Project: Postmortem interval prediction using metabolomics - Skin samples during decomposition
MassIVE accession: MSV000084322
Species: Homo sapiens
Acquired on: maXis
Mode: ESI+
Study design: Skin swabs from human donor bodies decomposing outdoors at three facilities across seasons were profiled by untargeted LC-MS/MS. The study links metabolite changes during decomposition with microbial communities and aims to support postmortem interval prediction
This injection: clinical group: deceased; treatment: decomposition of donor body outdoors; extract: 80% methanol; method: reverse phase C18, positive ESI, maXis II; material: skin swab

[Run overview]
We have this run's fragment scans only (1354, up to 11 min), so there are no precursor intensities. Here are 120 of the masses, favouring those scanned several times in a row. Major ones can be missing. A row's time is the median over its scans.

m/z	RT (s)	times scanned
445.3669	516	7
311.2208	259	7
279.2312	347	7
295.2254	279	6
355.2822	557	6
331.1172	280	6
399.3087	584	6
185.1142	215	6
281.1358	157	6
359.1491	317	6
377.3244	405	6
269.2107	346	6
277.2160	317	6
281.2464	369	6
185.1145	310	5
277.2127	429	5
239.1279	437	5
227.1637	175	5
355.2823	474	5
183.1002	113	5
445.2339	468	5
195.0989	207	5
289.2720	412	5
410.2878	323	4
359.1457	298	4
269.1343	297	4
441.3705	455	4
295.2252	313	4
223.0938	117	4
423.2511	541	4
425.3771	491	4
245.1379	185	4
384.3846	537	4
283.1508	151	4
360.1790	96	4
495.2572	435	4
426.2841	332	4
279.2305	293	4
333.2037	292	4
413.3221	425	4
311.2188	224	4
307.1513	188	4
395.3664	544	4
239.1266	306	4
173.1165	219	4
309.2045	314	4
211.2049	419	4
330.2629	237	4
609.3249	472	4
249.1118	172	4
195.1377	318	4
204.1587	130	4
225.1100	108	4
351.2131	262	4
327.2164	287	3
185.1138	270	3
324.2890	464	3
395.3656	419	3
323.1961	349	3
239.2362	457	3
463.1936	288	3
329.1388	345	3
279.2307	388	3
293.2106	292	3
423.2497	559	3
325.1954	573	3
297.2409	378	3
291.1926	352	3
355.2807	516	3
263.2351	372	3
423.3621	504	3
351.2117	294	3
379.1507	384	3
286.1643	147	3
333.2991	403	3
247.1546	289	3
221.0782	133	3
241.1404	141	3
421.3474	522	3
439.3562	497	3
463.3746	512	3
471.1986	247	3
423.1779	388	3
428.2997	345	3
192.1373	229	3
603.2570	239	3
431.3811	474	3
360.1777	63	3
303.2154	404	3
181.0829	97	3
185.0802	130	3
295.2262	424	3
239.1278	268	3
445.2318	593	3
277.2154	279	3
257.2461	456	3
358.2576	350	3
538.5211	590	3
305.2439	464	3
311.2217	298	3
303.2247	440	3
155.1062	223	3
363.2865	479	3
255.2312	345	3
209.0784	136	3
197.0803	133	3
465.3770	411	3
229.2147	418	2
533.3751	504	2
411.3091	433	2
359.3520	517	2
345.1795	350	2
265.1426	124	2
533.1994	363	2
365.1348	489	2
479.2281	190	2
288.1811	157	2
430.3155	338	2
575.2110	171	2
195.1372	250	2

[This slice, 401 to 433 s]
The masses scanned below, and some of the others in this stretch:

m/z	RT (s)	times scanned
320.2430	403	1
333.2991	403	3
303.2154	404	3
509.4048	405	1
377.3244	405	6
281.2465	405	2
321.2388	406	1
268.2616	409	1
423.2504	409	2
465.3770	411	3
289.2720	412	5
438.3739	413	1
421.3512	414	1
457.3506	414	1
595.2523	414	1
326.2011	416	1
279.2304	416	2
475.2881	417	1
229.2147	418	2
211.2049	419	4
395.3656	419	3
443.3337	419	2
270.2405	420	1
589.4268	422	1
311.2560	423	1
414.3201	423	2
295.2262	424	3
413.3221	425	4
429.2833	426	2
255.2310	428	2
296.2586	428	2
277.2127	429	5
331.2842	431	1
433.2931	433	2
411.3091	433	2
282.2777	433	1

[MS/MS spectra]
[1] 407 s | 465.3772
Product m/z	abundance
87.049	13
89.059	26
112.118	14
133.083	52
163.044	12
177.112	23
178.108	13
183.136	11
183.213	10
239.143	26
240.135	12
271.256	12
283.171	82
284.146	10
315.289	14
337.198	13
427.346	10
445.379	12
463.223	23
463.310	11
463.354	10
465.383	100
Tentative composition C25H53O7+. Much of the strong signal is not assigned to this ion.

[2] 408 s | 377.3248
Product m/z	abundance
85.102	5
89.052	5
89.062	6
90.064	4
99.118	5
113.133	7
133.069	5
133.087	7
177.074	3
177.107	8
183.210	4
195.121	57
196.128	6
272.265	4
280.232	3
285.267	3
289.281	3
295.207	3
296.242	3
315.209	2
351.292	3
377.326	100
Likely formula C21H44O5 ([M+H]+, ion C21H45O5+).

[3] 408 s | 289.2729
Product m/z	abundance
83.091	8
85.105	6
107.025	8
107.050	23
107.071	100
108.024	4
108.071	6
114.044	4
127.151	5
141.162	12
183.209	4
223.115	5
Likely formula C17H36O3 ([M+H]+, ion C17H37O3+). This scan alone may not settle the call.
Possible structures for C17H36O3 [M+H]+ (probability): 2-(2-tridecoxyethoxy)ethanol, CCCCCCCCCCCCCOCCOCCO 0.10; other 0.90
Peaks: 107.071 C4H11O3+

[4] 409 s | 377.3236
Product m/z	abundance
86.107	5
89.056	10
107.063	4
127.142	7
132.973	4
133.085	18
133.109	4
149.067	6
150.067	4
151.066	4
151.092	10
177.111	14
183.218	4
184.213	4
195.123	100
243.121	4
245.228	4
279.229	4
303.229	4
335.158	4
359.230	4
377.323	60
Likely formula C21H44O5 ([M+H]+, ion C21H45O5+). This scan alone may not settle the call.
Possible structures for C21H44O5 [M+H]+ (probability): 2-[2-[2-(2-tridecoxyethoxy)ethoxy]ethoxy]ethanol, CCCCCCCCCCCCCOCCOCCOCCOCCO 0.31; 2-[2-[2-(2-tridecan-6-yloxyethoxy)ethoxy]ethoxy]ethanol, CCCCCCCC(CCCCC)OCCOCCOCCOCCO 0.05; 2-[2-[2-(2-tridecan-7-yloxyethoxy)ethoxy]ethoxy]ethanol, CCCCCCC(CCCCCC)OCCOCCOCCOCCO 0.04; 1-[2-[2-[2-(2-hexoxyethoxy)ethoxy]ethoxy]ethoxy]heptane, CCCCCCCOCCOCCOCCOCCOCCCCCC 0.04; 2-[2-[2-(2-tridecan-5-yloxyethoxy)ethoxy]ethoxy]ethanol, CCCCCCCCC(CCCC)OCCOCCOCCOCCO 0.04; other 0.52
Peaks: 377.323 C21H45O5+ precursor; 195.123 C8H19O5+

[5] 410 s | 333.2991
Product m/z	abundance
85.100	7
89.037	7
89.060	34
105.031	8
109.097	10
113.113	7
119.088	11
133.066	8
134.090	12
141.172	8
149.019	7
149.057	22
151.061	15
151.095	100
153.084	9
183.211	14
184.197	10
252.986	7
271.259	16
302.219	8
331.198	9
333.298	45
Likely formula C19H40O4 ([M+H]+, ion C19H41O4+). Likely class: Organooxygen compounds.
Possible structures for C19H40O4 [M+H]+ (probability): 2-[2-(2-tridecoxyethoxy)ethoxy]ethanol, CCCCCCCCCCCCCOCCOCCOCCO 0.44; 2-[2-(2-tridecan-6-yloxyethoxy)ethoxy]ethanol, CCCCCCCC(CCCCC)OCCOCCOCCO 0.04; 2-[2-(2-tridecan-5-yloxyethoxy)ethoxy]ethanol, CCCCCCCCC(CCCC)OCCOCCOCCO 0.04; 2-[2-[2-(11-methyldodecoxy)ethoxy]ethoxy]ethanol, CC(C)CCCCCCCCCCOCCOCCOCCO 0.03; other 0.45
Peaks: 333.298 C19H41O4+ precursor; 183.211 C13H27+; 151.095 C6H15O4+; 85.100 C6H13+

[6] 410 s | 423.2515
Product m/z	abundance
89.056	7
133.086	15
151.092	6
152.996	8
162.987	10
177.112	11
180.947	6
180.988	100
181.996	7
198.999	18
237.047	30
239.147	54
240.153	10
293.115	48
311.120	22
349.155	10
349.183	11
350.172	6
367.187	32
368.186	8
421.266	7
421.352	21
[M+H]+ of C20H39O7P; best candidate, uncertain: dibutyl 2-dibutoxyphosphorylbutanedioate, CCCCOC(=O)CC(C(=O)OCCCC)P(=O)(OCCCC)OCCCC.
Possible structures for C20H39O7P [M+H]+ (probability): dibutyl 2-dibutoxyphosphorylbutanedioate, CCCCOC(=O)CC(C(=O)OCCCC)P(=O)(OCCCC)OCCCC 0.61; (1,4-dioctoxy-1,4-dioxobutan-2-yl)phosphonic acid, CCCCCCCCOC(=O)CC(C(=O)OCCCCCCCC)P(=O)(O)O 0.09; 2-dioctoxyphosphorylbutanedioic acid, CCCCCCCCOP(=O)(OCCCCCCCC)C(CC(=O)O)C(=O)O 0.04; other 0.26
Peaks: 367.187 C16H32O7P+ (C4H8 lost); 293.115 C12H22O6P+; 198.999 C4H8O7P+; 180.988 C4H6O6P+; 177.112 C8H17O4+; 152.996 C3H6O5P+; 133.086 C6H13O3+

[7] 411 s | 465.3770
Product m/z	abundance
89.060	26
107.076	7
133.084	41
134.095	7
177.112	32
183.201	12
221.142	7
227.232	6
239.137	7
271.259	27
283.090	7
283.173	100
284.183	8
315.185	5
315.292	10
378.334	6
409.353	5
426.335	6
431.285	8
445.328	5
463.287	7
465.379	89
Likely formula C25H52O7 ([M+H]+, ion C25H53O7+).
Possible structures for C25H52O7 [M+H]+ (probability): CCCCCCCCCCCCCOCCOCCOCCOCCOCCOCCO 0.33; CCCCCCCCC(CCCC)OCCOCCOCCOCCOCCOCCO 0.07; CCCCCCC(CCCCC)COCCOCCOCCOCCOCCOCCO 0.06; CC(C)CCCCCCCCCCOCCOCCOCCOCCOCCOCCO 0.06; CCCCCCCC(CCCCC)OCCOCCOCCOCCOCCOCCO 0.05; other 0.43
Peaks: 465.379 C25H53O7+ precursor; 315.292 C19H39O3+; 283.173 C12H27O7+

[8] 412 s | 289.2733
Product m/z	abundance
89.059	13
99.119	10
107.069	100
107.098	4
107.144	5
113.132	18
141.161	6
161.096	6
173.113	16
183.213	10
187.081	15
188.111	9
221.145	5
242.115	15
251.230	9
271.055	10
Likely formula C17H36O3 ([M+H]+, ion C17H37O3+). This scan alone may not settle the call.
Possible structures for C17H36O3 [M+H]+ (probability): 2-(2-tridecoxyethoxy)ethanol, CCCCCCCCCCCCCOCCOCCO 0.15; other 0.85
Peaks: 113.132 C8H17+; 107.069 C4H11O3+

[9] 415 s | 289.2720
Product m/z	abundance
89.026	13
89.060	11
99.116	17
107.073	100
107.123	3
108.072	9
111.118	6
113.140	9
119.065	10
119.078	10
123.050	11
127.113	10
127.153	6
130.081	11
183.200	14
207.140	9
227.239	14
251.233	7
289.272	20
The ion is C17H37O3+. This scan alone may not settle the call. Much of the strong signal is not assigned to this ion.

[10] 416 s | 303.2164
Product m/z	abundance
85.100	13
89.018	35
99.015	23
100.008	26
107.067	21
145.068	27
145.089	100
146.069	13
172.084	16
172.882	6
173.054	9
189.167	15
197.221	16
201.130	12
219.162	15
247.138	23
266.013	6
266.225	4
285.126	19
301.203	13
Tentative composition C16H31O5+. This scan alone may not settle the call. Much of the strong signal is not assigned to this ion.

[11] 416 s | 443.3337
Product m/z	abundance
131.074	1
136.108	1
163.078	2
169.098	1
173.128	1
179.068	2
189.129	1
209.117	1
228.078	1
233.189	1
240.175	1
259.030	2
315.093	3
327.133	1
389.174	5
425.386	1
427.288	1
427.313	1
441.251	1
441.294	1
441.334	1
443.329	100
Tentative composition C23H48NaO6+. This ion alone may not settle the call.

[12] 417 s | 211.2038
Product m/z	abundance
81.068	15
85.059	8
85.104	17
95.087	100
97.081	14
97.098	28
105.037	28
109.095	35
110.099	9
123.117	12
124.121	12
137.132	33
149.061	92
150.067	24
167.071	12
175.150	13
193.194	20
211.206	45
The ion is C14H27O+. This scan alone may not settle the call. Much of the strong signal is not assigned to this ion.

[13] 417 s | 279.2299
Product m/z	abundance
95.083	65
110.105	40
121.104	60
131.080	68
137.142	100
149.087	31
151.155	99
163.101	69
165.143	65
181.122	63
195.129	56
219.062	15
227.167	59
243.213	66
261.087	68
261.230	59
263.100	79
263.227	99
The ion is C18H31O2+. This scan alone may not settle the call.

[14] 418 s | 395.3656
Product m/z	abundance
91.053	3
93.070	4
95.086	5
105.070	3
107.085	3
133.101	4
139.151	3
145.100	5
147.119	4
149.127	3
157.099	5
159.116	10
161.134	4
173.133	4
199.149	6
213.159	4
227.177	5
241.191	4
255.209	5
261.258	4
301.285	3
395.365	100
Tentative composition C29H47+. This scan alone may not settle the call.
Peaks: 395.365 C29H47+ precursor; 261.258 C19H33+; 255.209 C19H27+; 227.177 C17H23+; 199.149 C15H19+; 173.133 C13H17+; 159.116 C12H15+; 145.100 C11H13+; 133.101 C10H13+; 107.085 C8H11+; 105.070 C8H9+; 95.086 C7H11+; 93.070 C7H9+; 91.053 C7H7+

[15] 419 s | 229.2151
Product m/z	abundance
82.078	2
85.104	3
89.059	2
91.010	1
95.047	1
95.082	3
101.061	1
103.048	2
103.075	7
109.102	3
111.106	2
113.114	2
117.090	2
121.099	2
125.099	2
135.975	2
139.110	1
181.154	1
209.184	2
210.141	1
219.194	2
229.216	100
The ion is C14H29O2+.

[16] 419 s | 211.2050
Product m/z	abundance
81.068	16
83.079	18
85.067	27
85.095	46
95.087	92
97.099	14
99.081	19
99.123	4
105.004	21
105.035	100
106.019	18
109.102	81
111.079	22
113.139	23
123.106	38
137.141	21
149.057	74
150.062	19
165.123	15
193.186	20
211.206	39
Tentative composition C14H27O+. Much of the strong signal is not assigned to this ion.

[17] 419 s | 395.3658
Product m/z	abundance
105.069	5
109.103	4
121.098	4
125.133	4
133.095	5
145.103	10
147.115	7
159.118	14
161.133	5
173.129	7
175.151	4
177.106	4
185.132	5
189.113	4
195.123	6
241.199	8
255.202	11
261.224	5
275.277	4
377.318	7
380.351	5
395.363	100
Tentative composition C29H47+. This scan alone may not settle the call.

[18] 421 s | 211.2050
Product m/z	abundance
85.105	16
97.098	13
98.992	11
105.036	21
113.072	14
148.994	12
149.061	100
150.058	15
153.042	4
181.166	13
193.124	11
The ion is C14H27O+. This scan alone may not settle the call. Much of the strong signal is not assigned to this ion.

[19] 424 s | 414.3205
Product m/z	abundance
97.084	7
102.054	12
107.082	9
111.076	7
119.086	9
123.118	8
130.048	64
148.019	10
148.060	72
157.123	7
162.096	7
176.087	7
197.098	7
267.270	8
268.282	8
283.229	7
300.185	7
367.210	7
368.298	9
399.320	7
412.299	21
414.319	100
[M+H]+ of C23H43NO5; probably Glu-C18:0, CCCCCCCCCCCCCCCCCC(=O)NC(CCC(=O)O)C(=O)O or a near isomer. Likely class: Carboxylic acids and derivatives.
Possible structures for C23H43NO5 [M+H]+ (probability): Glu-C18:0, CCCCCCCCCCCCCCCCCC(=O)NC(CCC(=O)O)C(=O)O 0.43; 4-amino-5-octadecanoyloxy-5-oxopentanoic acid, CCCCCCCCCCCCCCCCCC(=O)OC(=O)C(N)CCC(=O)O 0.06; other 0.51
Peaks: 414.319 C23H44NO5+ precursor; 267.270 C18H35O+; 197.098 C14H13O+; 157.123 C9H17O2+; 148.060 C5H10NO4+; 130.048 C5H8NO3+; 123.118 C9H15+; 119.086 C9H11+; 102.054 C4H8NO2+

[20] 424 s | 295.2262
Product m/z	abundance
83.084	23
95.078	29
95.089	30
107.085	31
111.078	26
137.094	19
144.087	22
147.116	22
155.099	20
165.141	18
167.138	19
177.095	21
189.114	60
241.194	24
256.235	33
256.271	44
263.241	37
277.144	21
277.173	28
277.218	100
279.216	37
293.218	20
Tentative composition C18H31O3+. Much of the strong signal is not assigned to this ion.

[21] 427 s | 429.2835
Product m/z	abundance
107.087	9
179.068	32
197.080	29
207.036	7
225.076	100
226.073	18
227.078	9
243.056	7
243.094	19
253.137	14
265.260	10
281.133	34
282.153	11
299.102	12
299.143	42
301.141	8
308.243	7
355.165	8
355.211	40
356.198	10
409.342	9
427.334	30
The ion is C23H41O7+. This scan alone may not settle the call. Much of the strong signal is not assigned to this ion.

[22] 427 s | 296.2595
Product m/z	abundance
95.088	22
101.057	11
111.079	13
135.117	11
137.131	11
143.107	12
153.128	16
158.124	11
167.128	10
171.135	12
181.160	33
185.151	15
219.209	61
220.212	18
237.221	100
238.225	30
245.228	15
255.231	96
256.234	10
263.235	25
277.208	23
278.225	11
Tentative composition C18H34NO2+. This scan alone may not settle the call.
Peaks: 255.231 C16H31O2+ (C2H3N lost); 237.221 C16H29O+ (C2H5NO lost); 219.209 C16H27+ (C2H7NO2 lost); 181.160 C12H21O+; 153.128 C10H17O+; 143.107 C8H15O2+; 137.131 C10H17+; 135.117 C10H15+; 111.079 C7H11O+

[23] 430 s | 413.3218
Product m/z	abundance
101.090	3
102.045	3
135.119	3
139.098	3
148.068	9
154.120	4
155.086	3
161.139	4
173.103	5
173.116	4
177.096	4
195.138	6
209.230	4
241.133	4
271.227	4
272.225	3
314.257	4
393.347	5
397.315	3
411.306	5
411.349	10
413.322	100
Tentative composition C24H45O5+. This scan alone may not settle the call.

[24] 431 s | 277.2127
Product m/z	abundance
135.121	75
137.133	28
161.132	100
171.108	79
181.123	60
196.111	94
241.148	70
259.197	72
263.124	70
The ion is C18H29O2+. This scan alone may not settle the call.

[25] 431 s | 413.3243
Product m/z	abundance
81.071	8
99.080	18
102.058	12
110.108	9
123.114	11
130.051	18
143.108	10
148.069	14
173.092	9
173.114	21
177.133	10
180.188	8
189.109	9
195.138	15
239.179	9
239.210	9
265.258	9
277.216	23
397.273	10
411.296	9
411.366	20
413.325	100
Tentative composition C24H45O5+. This scan alone may not settle the call.

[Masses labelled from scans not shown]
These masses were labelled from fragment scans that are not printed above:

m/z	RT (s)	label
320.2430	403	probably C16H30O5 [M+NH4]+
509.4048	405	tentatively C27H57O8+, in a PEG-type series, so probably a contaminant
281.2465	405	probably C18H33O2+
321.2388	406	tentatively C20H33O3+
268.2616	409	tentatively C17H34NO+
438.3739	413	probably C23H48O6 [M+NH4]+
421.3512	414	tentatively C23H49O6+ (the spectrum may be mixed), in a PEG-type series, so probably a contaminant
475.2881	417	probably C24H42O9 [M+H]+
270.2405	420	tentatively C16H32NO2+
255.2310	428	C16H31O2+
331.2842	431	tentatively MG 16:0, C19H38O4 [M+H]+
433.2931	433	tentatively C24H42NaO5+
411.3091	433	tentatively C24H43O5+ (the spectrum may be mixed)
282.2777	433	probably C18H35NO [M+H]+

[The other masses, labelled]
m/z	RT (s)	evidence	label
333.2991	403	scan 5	probably C19H40O4 [M+H]+, in a PEG-type series, so probably a contaminant
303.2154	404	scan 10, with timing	probably [M+H]+ of the molecule that gives 320.2430 (C16H30O5)
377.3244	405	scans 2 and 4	probably C21H44O5 [M+H]+, in a PEG-type series, so probably a contaminant
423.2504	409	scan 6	tentatively dibutyl 2-dibutoxyphosphorylbutanedioate, C20H39O7P [M+H]+, usually a lab contaminant
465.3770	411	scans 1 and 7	probably C25H52O7 [M+H]+, in a PEG-type series, so probably a contaminant
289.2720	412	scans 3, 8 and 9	probably C17H36O3 [M+H]+, in a PEG-type series, so probably a contaminant
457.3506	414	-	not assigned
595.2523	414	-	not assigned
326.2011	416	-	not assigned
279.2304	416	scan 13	probably C18H31O2+
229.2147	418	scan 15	probably C14H29O2+
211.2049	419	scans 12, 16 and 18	probably C14H27O+ (the spectrum may be mixed)
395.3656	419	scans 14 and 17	tentatively C29H47+
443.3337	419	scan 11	tentatively C23H48NaO6+
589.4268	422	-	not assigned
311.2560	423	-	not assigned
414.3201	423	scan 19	likely Glu-C18:0 or an isomer, C23H43NO5 [M+H]+
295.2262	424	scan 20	tentatively C18H31O3+ (the spectrum may be mixed)
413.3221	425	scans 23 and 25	tentatively C24H45O5+
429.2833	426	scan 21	probably C23H41O7+ (the spectrum may be mixed)
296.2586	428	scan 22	tentatively C18H34NO2+
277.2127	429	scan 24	probably C18H29O2+

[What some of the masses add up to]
- At 403 s, 2 masses probably come from one molecule, C16H30O5: 320.2430 [M+NH4]+ and 303.2154 [M+H]+.